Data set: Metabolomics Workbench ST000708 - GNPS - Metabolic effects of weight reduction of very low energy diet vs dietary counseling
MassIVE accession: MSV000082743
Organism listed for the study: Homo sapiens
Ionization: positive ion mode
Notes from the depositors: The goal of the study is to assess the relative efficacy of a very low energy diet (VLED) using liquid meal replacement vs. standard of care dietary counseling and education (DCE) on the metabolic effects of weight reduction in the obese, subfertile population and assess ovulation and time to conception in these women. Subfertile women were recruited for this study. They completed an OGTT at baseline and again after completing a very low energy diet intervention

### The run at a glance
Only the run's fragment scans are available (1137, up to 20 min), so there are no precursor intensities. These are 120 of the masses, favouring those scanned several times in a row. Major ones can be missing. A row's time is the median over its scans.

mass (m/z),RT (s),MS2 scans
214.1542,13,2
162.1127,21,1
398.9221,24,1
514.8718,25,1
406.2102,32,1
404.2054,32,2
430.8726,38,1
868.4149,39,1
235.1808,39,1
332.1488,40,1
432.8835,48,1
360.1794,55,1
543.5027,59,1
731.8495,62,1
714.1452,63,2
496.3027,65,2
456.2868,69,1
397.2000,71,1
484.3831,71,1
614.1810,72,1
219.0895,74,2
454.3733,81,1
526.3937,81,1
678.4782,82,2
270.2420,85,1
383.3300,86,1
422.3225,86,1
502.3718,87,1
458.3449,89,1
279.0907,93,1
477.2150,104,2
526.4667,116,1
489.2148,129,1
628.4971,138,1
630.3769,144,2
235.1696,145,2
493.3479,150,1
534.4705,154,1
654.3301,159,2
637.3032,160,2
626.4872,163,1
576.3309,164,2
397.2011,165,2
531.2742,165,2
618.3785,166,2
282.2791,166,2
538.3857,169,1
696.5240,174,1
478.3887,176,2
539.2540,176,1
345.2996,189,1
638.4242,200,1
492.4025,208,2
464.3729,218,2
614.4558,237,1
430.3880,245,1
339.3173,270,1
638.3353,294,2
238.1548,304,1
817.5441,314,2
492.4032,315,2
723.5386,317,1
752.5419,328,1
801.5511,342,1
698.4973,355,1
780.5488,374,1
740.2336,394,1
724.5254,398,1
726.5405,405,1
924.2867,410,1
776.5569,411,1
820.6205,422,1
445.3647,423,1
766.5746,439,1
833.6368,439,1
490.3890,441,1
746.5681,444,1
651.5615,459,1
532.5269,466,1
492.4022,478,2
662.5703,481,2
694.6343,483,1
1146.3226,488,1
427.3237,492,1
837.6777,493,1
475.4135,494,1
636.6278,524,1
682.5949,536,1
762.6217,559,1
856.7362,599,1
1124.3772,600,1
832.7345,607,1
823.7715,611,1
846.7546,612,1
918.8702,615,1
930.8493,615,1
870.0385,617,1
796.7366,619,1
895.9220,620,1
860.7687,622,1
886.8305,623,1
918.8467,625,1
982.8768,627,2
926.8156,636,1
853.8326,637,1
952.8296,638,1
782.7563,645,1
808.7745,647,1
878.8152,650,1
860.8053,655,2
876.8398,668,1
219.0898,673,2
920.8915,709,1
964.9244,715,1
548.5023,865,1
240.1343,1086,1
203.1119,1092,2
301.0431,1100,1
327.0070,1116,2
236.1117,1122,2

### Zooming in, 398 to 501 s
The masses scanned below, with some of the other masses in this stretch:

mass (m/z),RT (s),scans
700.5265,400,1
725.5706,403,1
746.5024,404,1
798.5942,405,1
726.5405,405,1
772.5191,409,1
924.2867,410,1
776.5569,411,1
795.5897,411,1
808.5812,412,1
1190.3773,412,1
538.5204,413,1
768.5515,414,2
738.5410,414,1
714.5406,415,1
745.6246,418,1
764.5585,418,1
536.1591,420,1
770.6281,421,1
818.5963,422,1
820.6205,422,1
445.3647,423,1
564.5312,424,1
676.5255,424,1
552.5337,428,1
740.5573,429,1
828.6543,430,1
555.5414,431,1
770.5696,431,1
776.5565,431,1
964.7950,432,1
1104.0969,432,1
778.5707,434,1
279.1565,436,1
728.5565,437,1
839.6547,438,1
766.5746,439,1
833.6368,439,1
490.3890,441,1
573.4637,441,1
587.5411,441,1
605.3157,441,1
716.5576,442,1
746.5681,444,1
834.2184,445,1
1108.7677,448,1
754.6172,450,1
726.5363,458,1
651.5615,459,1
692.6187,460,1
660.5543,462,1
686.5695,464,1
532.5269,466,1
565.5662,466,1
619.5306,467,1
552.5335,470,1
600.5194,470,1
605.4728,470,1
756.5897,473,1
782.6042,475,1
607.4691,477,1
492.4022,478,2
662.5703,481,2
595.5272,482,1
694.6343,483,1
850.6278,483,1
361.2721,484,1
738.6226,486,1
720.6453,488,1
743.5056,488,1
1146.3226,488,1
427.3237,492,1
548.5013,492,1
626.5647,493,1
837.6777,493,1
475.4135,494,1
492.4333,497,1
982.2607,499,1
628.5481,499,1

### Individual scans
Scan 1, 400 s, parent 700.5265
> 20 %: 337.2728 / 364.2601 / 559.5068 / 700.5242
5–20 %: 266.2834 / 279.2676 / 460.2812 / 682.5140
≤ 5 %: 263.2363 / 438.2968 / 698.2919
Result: Tentatively the lipid PE O-34:3 (C39H74NO7P, [M+H]+). Estimated probability 0.58.
Annotated peaks: 266.2834 C18H36N+ | 279.2676 C19H35O+ | 337.2728 C21H37O3+ | 364.2601 C18H39NO4P+ | 460.2812 C23H43NO6P+ | 559.5068 C37H67O3+ | 682.5140 C39H73NO6P+ (H2O lost) | 700.5242 C39H75NO7P+ (precursor)

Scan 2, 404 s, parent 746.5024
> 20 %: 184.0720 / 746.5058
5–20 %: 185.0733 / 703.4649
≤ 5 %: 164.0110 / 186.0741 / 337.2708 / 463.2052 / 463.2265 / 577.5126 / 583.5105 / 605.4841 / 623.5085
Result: Tentative composition C41H74NNaO7P+. Estimated probability 0.72.
Annotated peaks: 583.5105 C39H67O3+ | 703.4649 C39H69NaO7P+ (C2H5N lost) | 746.5058 C41H74NNaO7P+ (precursor)

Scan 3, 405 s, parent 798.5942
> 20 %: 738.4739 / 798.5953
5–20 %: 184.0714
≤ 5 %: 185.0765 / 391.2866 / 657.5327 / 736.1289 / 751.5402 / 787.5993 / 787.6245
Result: Tentative composition C45H85NO8P+. This scan alone may not settle the call.

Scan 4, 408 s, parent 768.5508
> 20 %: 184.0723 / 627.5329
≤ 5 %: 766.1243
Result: The ion is C43H79NO8P+. Estimated probability 0.97.
Annotated peaks: 184.0723 C5H15NO4P+ | 627.5329 C41H71O4+

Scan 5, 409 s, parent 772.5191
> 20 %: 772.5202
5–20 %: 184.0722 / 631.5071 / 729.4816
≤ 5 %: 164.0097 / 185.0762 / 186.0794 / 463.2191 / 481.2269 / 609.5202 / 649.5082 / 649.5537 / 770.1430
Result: Tentative composition C43H76NNaO7P+. Estimated probability 0.79.
Annotated peaks: 463.2191 C23H37NaO6P+ | 729.4816 C41H71NaO7P+ (C2H5N lost) | 772.5202 C43H76NNaO7P+ (precursor)

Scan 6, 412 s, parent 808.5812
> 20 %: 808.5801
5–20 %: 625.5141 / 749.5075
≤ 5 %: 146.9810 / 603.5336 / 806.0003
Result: Tentative composition C44H84NNaO8P+. Estimated probability 0.64.
Annotated peaks: 146.9810 C2H5NaO4P+ | 749.5075 C41H75NaO8P+ (C3H9N lost) | 808.5801 C44H84NNaO8P+ (precursor)

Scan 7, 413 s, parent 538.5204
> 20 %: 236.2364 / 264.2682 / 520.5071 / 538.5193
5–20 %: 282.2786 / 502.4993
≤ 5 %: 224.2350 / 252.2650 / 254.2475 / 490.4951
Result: Cer 34:1;O2, C34H67NO3, [M+H]+; ceramide by its class-specific fragments.
Annotated peaks: 236.2364 C16H30N+ | 254.2475 C16H32NO+ | 264.2682 C18H34N+ | 282.2786 C18H36NO+ | 502.4993 C34H64NO+ (2 H2O lost) | 520.5071 C34H66NO2+ (H2O lost) | 538.5193 C34H68NO3+ (precursor)

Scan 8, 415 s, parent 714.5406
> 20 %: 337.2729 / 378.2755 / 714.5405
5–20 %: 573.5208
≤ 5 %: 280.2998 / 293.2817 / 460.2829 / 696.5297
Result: Tentative composition C40H77NO7P+.
Annotated peaks: 337.2729 C21H37O3+ | 378.2755 C19H41NO4P+ | 460.2829 C23H43NO6P+ | 573.5208 C38H69O3+ | 696.5297 C40H75NO6P+ (H2O lost) | 714.5405 C40H77NO7P+ (precursor)

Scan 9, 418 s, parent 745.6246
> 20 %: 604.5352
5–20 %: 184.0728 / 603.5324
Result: Formula candidates: C42H85N2O8+, score 0.09.

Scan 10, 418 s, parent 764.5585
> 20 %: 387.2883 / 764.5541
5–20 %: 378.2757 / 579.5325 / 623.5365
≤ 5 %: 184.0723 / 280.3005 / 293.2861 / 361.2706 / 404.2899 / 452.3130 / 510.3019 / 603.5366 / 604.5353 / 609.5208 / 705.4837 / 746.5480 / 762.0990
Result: C44H79NO7P+; most likely C44H78NO7P as [M+H]+. No structure assigned. Estimated probability 0.99.
Annotated peaks: 378.2757 C19H41NO4P+ | 387.2883 C25H39O3+ | 404.2899 C21H43NO4P+ | 579.5325 C37H71O4+ | 746.5480 C44H77NO6P+ (H2O lost) | 764.5541 C44H79NO7P+ (precursor)

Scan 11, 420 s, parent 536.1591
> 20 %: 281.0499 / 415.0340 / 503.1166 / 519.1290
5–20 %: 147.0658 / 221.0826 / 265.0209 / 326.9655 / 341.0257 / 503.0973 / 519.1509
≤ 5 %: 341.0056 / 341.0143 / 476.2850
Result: Likely siloxane background ion. Estimated probability 0.95.

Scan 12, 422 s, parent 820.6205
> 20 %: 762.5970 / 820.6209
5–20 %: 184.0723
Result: Tentative composition C48H87NO7P+. This scan alone may not settle the call.

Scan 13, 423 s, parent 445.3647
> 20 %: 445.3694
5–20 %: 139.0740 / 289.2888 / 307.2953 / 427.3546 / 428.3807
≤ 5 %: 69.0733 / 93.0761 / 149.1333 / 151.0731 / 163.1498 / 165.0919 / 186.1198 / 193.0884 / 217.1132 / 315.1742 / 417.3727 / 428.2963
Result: The ion is C29H49O3+. This scan alone may not settle the call.

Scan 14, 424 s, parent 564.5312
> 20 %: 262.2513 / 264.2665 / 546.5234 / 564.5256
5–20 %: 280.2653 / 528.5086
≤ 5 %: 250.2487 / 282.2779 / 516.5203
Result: Tentatively the lipid Cer 36:2;O2 (C36H69NO3, [M+H]+). Estimated probability 0.58.
Annotated peaks: 262.2513 C18H32N+ | 264.2665 C18H34N+ | 282.2779 C18H36NO+ | 546.5234 C36H68NO2+ (H2O lost)

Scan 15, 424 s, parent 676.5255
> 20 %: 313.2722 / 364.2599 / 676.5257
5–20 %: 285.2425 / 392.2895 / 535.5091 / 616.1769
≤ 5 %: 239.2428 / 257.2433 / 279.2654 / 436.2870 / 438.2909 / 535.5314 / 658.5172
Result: Tentatively the lipid PE O-32:1 (C37H74NO7P, [M+H]+). Estimated probability 0.61.
Annotated peaks: 285.2425 C17H33O3+ | 313.2722 C19H37O3+ | 364.2599 C18H39NO4P+ | 392.2895 C20H43NO4P+ | 535.5091 C35H67O3+ | 676.5257 C37H75NO7P+ (precursor)

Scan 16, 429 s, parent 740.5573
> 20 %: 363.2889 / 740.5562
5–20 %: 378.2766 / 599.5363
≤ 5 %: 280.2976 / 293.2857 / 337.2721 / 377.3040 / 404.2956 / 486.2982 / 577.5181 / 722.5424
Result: Tentative composition C42H79NO7P+.
Annotated peaks: 337.2721 C21H37O3+ | 363.2889 C23H39O3+ | 404.2956 C28H38NO+ | 486.2982 C25H45NO6P+ | 599.5363 C40H71O3+ | 740.5562 C42H79NO7P+ (precursor)

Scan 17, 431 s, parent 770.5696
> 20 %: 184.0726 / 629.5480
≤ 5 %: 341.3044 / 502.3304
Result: The ion is C43H81NO8P+. Estimated probability 1.00.
Annotated peaks: 184.0726 C5H15NO4P+ | 341.3044 C21H41O3+ | 629.5480 C41H73O4+

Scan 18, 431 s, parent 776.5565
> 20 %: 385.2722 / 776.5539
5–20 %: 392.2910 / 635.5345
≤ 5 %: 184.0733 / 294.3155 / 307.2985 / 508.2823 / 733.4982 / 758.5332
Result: Tentatively the lipid PE O-40:7 (C45H78NO7P, [M+H]+). Estimated probability 0.51.
Annotated peaks: 294.3155 C20H40N+ | 307.2985 C21H39O+ | 392.2910 C20H43NO4P+ | 508.2823 C27H43NO6P+ | 776.5539 C45H79NO7P+ (precursor)

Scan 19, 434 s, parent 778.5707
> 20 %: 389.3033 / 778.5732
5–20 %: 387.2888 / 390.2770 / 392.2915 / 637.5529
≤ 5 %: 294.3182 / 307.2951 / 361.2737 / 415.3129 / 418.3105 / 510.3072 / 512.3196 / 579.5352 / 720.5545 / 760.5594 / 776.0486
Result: C45H81NO7P+; most likely C45H80NO7P as [M+H]+. No structure assigned. Estimated probability 0.98.
Annotated peaks: 361.2737 C23H37O3+ | 387.2888 C25H39O3+ | 389.3033 C25H41O3+ | 392.2915 C20H43NO4P+ | 579.5352 C37H71O4+ | 760.5594 C45H79NO6P+ (H2O lost) | 778.5732 C45H81NO7P+ (precursor)

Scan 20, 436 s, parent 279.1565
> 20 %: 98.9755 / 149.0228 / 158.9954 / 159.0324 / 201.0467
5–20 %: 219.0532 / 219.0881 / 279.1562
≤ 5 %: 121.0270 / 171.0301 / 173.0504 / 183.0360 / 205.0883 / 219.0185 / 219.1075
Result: Reads as calcium adduct ion (CaC10H27N2O4+). Estimated probability 0.73.

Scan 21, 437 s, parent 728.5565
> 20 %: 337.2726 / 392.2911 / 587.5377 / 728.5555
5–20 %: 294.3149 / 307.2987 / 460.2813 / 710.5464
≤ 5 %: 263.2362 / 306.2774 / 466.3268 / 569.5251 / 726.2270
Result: Tentatively the lipid PE O-36:3 (C41H78NO7P, [M+H]+). Estimated probability 0.52.
Annotated peaks: 294.3149 C20H40N+ | 307.2987 C21H39O+ | 337.2726 C21H37O3+ | 392.2911 C20H43NO4P+ | 460.2813 C23H43NO6P+ | 466.3268 C23H49NO6P+ | 587.5377 C39H71O3+ | 710.5464 C41H77NO6P+ (H2O lost) | 728.5555 C41H79NO7P+ (precursor)

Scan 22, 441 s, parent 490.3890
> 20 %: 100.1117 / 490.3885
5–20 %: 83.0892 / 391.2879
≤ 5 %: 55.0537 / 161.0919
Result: C30H52NO4+; most likely C30H51NO4 as [M+H]+. No structure assigned. Estimated probability 0.87.
Annotated peaks: 100.1117 C6H14N+ | 490.3885 C30H52NO4+ (precursor)

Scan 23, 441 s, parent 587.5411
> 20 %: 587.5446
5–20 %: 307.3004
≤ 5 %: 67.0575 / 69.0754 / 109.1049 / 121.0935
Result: Formula candidates: C39H71O3+, score 0.16.

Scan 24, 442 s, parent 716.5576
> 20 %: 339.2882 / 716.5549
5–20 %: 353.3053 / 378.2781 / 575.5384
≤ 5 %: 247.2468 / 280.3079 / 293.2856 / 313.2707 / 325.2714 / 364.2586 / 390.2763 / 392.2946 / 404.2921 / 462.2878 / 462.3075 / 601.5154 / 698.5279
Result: C40H79NO7P+; most likely C40H78NO7P as [M+H]+. No structure assigned. Estimated probability 0.96. Class: Glycerophospholipids.
Annotated peaks: 325.2714 C20H37O3+ | 339.2882 C21H39O3+ | 353.3053 C22H41O3+ | 364.2586 C18H39NO4P+ | 392.2946 C27H38NO+ | 404.2921 C21H43NO4P+ | 575.5384 C38H71O3+ | 601.5154 C39H69O4+ | 716.5549 C40H79NO7P+ (precursor)

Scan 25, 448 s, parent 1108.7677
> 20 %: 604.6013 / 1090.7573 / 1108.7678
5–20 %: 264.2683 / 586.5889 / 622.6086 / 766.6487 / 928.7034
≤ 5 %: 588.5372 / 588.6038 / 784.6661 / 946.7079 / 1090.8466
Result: C58H110NO18+; most likely C58H109NO18 as [M+H]+. No structure assigned. Estimated probability 0.98.
Ranked candidates for C58H109NO18 [M+H]+: CCCCCCCCCCCCCC=CC(O)C(COC1OC(COC2OC(CO)C(OC3OC(CO)C(O)C(O)C3O)C(O)C2O)C(O)C(O)C1O)NC(=O)CCCCCCCCCCCCCCCCCCCCC 0.14 | CCCCCCCCCCCCCC=CC(O)C(COC1OC(CO)C(OC2OC(CO)C(OC3OC(CO)C(O)C(O)C3O)C(O)C2O)C(O)C1O)NC(=O)CCCCCCCCCCCCCCCCCCCCC 0.09 | CCCCCCCCCCCCCCCCCCCCCCCCCCCCCCCCCC=CC(O)C(COC1OC(CO)C(OC2OC(CO)C(OC3OC(CO)C(O)C(O)C3O)C(O)C2O)C(O)C1O)NC(C)=O 0.05 | iGb3Cer d18:1/22:0, CCCCCCCCCCCCCC=CC(O)C(COC1OC(CO)C(OC2OC(CO)C(O)C(OC3OC(CO)C(O)C(O)C3O)C2O)C(O)C1O)NC(=O)CCCCCCCCCCCCCCCCCCCCC 0.04 | other 0.68
Annotated peaks: 264.2683 C18H34N+ | 622.6086 C40H80NO3+ | 784.6661 C46H90NO8+ | 1090.7573 C58H108NO17+ (H2O lost) | 1108.7678 C58H110NO18+ (precursor)

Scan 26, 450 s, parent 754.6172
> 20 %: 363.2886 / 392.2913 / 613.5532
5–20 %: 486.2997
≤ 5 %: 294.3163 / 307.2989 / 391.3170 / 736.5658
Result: Formula candidates: C44H84NO8+, score 0.77. Top candidate: [M+H]+ of C44H83NO8. Under C44H84NO8+: fragment formulas: 613.5532 C41H73O3+, 363.2886 C23H39O3+.

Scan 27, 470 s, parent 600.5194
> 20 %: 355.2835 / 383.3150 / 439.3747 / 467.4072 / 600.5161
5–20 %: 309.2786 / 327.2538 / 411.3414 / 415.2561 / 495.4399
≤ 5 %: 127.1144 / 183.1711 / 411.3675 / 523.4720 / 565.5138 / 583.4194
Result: triacylglycerol; TG 32:0; C35H66O6; [M+NH4]+.
Annotated peaks: 309.2786 C20H37O2+ | 327.2538 C19H35O4+ | 355.2835 C21H39O4+ | 383.3150 C23H43O4+ | 467.4072 C29H55O4+ | 495.4399 C31H59O4+ | 523.4720 C33H63O4+ (C2H7NO2 lost) | 600.5161 C35H70NO6+ (precursor)

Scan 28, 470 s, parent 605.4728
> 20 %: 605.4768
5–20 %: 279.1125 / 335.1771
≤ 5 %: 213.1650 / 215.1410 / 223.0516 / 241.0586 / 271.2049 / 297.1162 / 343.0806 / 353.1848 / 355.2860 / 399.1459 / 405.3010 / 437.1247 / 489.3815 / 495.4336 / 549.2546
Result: Comes out with scan 27, and together they fit one molecule, C35H66O6, as [M+NH4]+ there and [M+Na]+ here. The ion is then C35H66NaO6+.

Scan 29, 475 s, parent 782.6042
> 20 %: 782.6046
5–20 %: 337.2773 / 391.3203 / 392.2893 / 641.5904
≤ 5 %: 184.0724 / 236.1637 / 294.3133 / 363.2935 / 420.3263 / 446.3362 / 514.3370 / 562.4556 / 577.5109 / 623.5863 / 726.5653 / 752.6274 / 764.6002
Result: The ion is C45H85NO7P+. Estimated probability 0.96. Class: Glycerophospholipids. This scan alone may not settle the call.
Annotated peaks: 184.0724 C5H15NO4P+ | 294.3133 C20H40N+ | 337.2773 C24H35N+• | 391.3203 C25H43O3+ | 392.2893 C24H40O4+• | 420.3263 C29H42NO+ | 446.3362 C24H49NO4P+ | 782.6046 C45H85NO7P+ (precursor)

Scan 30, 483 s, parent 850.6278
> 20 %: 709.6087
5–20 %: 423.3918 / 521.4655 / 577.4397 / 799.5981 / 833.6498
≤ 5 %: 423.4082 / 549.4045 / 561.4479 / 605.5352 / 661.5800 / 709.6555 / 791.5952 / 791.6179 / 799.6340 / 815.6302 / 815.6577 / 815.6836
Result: [M+H]+ of PE 44:5, C49H88NO8P (rule-based lipid annotation).
Annotated peaks: 521.4655 C30H66O4P+ | 561.4479 C35H61O5+ | 577.4397 C35H62O4P+

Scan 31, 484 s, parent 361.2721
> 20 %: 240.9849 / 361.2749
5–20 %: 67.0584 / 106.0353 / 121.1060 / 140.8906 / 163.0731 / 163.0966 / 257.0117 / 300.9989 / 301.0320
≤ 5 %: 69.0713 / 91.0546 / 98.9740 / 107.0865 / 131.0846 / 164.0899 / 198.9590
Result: Low-mass fragments fit 131.0846 C10H11+, 91.0546 C7H7+.

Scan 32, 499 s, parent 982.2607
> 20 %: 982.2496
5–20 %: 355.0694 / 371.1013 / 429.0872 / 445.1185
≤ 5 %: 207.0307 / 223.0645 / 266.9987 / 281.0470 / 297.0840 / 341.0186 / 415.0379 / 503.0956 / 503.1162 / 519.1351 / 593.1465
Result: Likely siloxane background ion. Estimated probability 0.95.

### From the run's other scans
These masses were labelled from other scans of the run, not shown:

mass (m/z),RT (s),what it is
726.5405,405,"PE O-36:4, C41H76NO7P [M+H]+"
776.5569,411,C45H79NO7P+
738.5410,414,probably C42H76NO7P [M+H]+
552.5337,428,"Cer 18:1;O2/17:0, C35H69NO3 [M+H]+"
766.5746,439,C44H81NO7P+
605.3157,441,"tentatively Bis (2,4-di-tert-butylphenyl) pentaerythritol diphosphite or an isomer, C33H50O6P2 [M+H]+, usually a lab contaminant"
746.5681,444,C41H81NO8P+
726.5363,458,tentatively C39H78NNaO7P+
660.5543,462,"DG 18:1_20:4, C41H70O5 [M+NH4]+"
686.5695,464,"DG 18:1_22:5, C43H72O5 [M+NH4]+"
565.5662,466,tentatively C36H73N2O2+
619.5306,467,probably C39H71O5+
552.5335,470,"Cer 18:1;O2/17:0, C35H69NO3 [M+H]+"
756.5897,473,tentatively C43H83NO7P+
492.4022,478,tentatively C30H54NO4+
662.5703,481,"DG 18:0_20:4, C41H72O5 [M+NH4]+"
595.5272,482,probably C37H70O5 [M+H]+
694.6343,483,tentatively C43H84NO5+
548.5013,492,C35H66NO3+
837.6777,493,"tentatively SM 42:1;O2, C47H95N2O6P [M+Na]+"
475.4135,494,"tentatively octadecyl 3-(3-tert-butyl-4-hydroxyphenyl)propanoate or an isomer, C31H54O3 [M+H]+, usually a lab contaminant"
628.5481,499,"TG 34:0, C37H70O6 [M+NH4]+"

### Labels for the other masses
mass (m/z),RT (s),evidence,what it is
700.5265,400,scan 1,"tentatively PE O-34:3, C39H74NO7P [M+H]+"
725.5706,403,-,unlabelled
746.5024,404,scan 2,tentatively C41H74NNaO7P+
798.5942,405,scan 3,tentatively C45H85NO8P+
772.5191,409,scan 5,tentatively C43H76NNaO7P+
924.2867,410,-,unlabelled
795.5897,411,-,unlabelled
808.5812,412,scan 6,tentatively C44H84NNaO8P+
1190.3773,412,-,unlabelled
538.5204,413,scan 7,"Cer 34:1;O2, C34H67NO3 [M+H]+"
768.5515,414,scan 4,C43H79NO8P+
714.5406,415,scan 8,tentatively C40H77NO7P+
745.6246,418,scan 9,unlabelled
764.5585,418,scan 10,probably C44H78NO7P [M+H]+
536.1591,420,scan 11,probably a siloxane background ion
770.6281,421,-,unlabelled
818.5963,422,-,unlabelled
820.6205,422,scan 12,tentatively C48H87NO7P+
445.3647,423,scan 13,probably C29H49O3+
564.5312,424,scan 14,"tentatively Cer 36:2;O2, C36H69NO3 [M+H]+"
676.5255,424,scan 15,"tentatively PE O-32:1, C37H74NO7P [M+H]+"
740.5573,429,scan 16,tentatively C42H79NO7P+
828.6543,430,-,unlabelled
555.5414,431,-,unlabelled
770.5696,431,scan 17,C43H81NO8P+
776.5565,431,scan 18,"tentatively PE O-40:7, C45H78NO7P [M+H]+"
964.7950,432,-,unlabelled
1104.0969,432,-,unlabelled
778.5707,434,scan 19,probably C45H80NO7P [M+H]+
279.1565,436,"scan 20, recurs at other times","probably a calcium adduct ion (perhaps background, or a peak's tail)"
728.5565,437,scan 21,"tentatively PE O-36:3, C41H78NO7P [M+H]+"
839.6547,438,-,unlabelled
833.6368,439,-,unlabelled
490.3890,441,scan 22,probably C30H51NO4 [M+H]+
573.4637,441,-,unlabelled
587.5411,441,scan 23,unlabelled
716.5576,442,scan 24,probably C40H78NO7P [M+H]+
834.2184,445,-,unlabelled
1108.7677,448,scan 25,probably C58H109NO18 [M+H]+
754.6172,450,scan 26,unlabelled
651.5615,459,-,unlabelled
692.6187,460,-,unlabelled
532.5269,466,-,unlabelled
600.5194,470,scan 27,"TG 32:0, C35H66O6 [M+NH4]+"
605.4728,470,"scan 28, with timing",probably [M+Na]+ of the molecule that gives 600.5194 (TG 32:0)
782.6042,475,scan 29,probably C45H85NO7P+
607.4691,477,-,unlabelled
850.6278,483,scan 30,"PE 44:5, C49H88NO8P [M+H]+"
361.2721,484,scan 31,unlabelled
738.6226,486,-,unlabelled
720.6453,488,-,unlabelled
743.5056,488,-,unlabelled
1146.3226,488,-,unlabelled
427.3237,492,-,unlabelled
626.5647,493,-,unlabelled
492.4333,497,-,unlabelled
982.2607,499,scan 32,probably a siloxane background ion

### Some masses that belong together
- At 470 s, 2 masses probably come from one molecule, TG 32:0 (C35H66O6): 600.5194 [M+NH4]+ and 605.4728 [M+Na]+.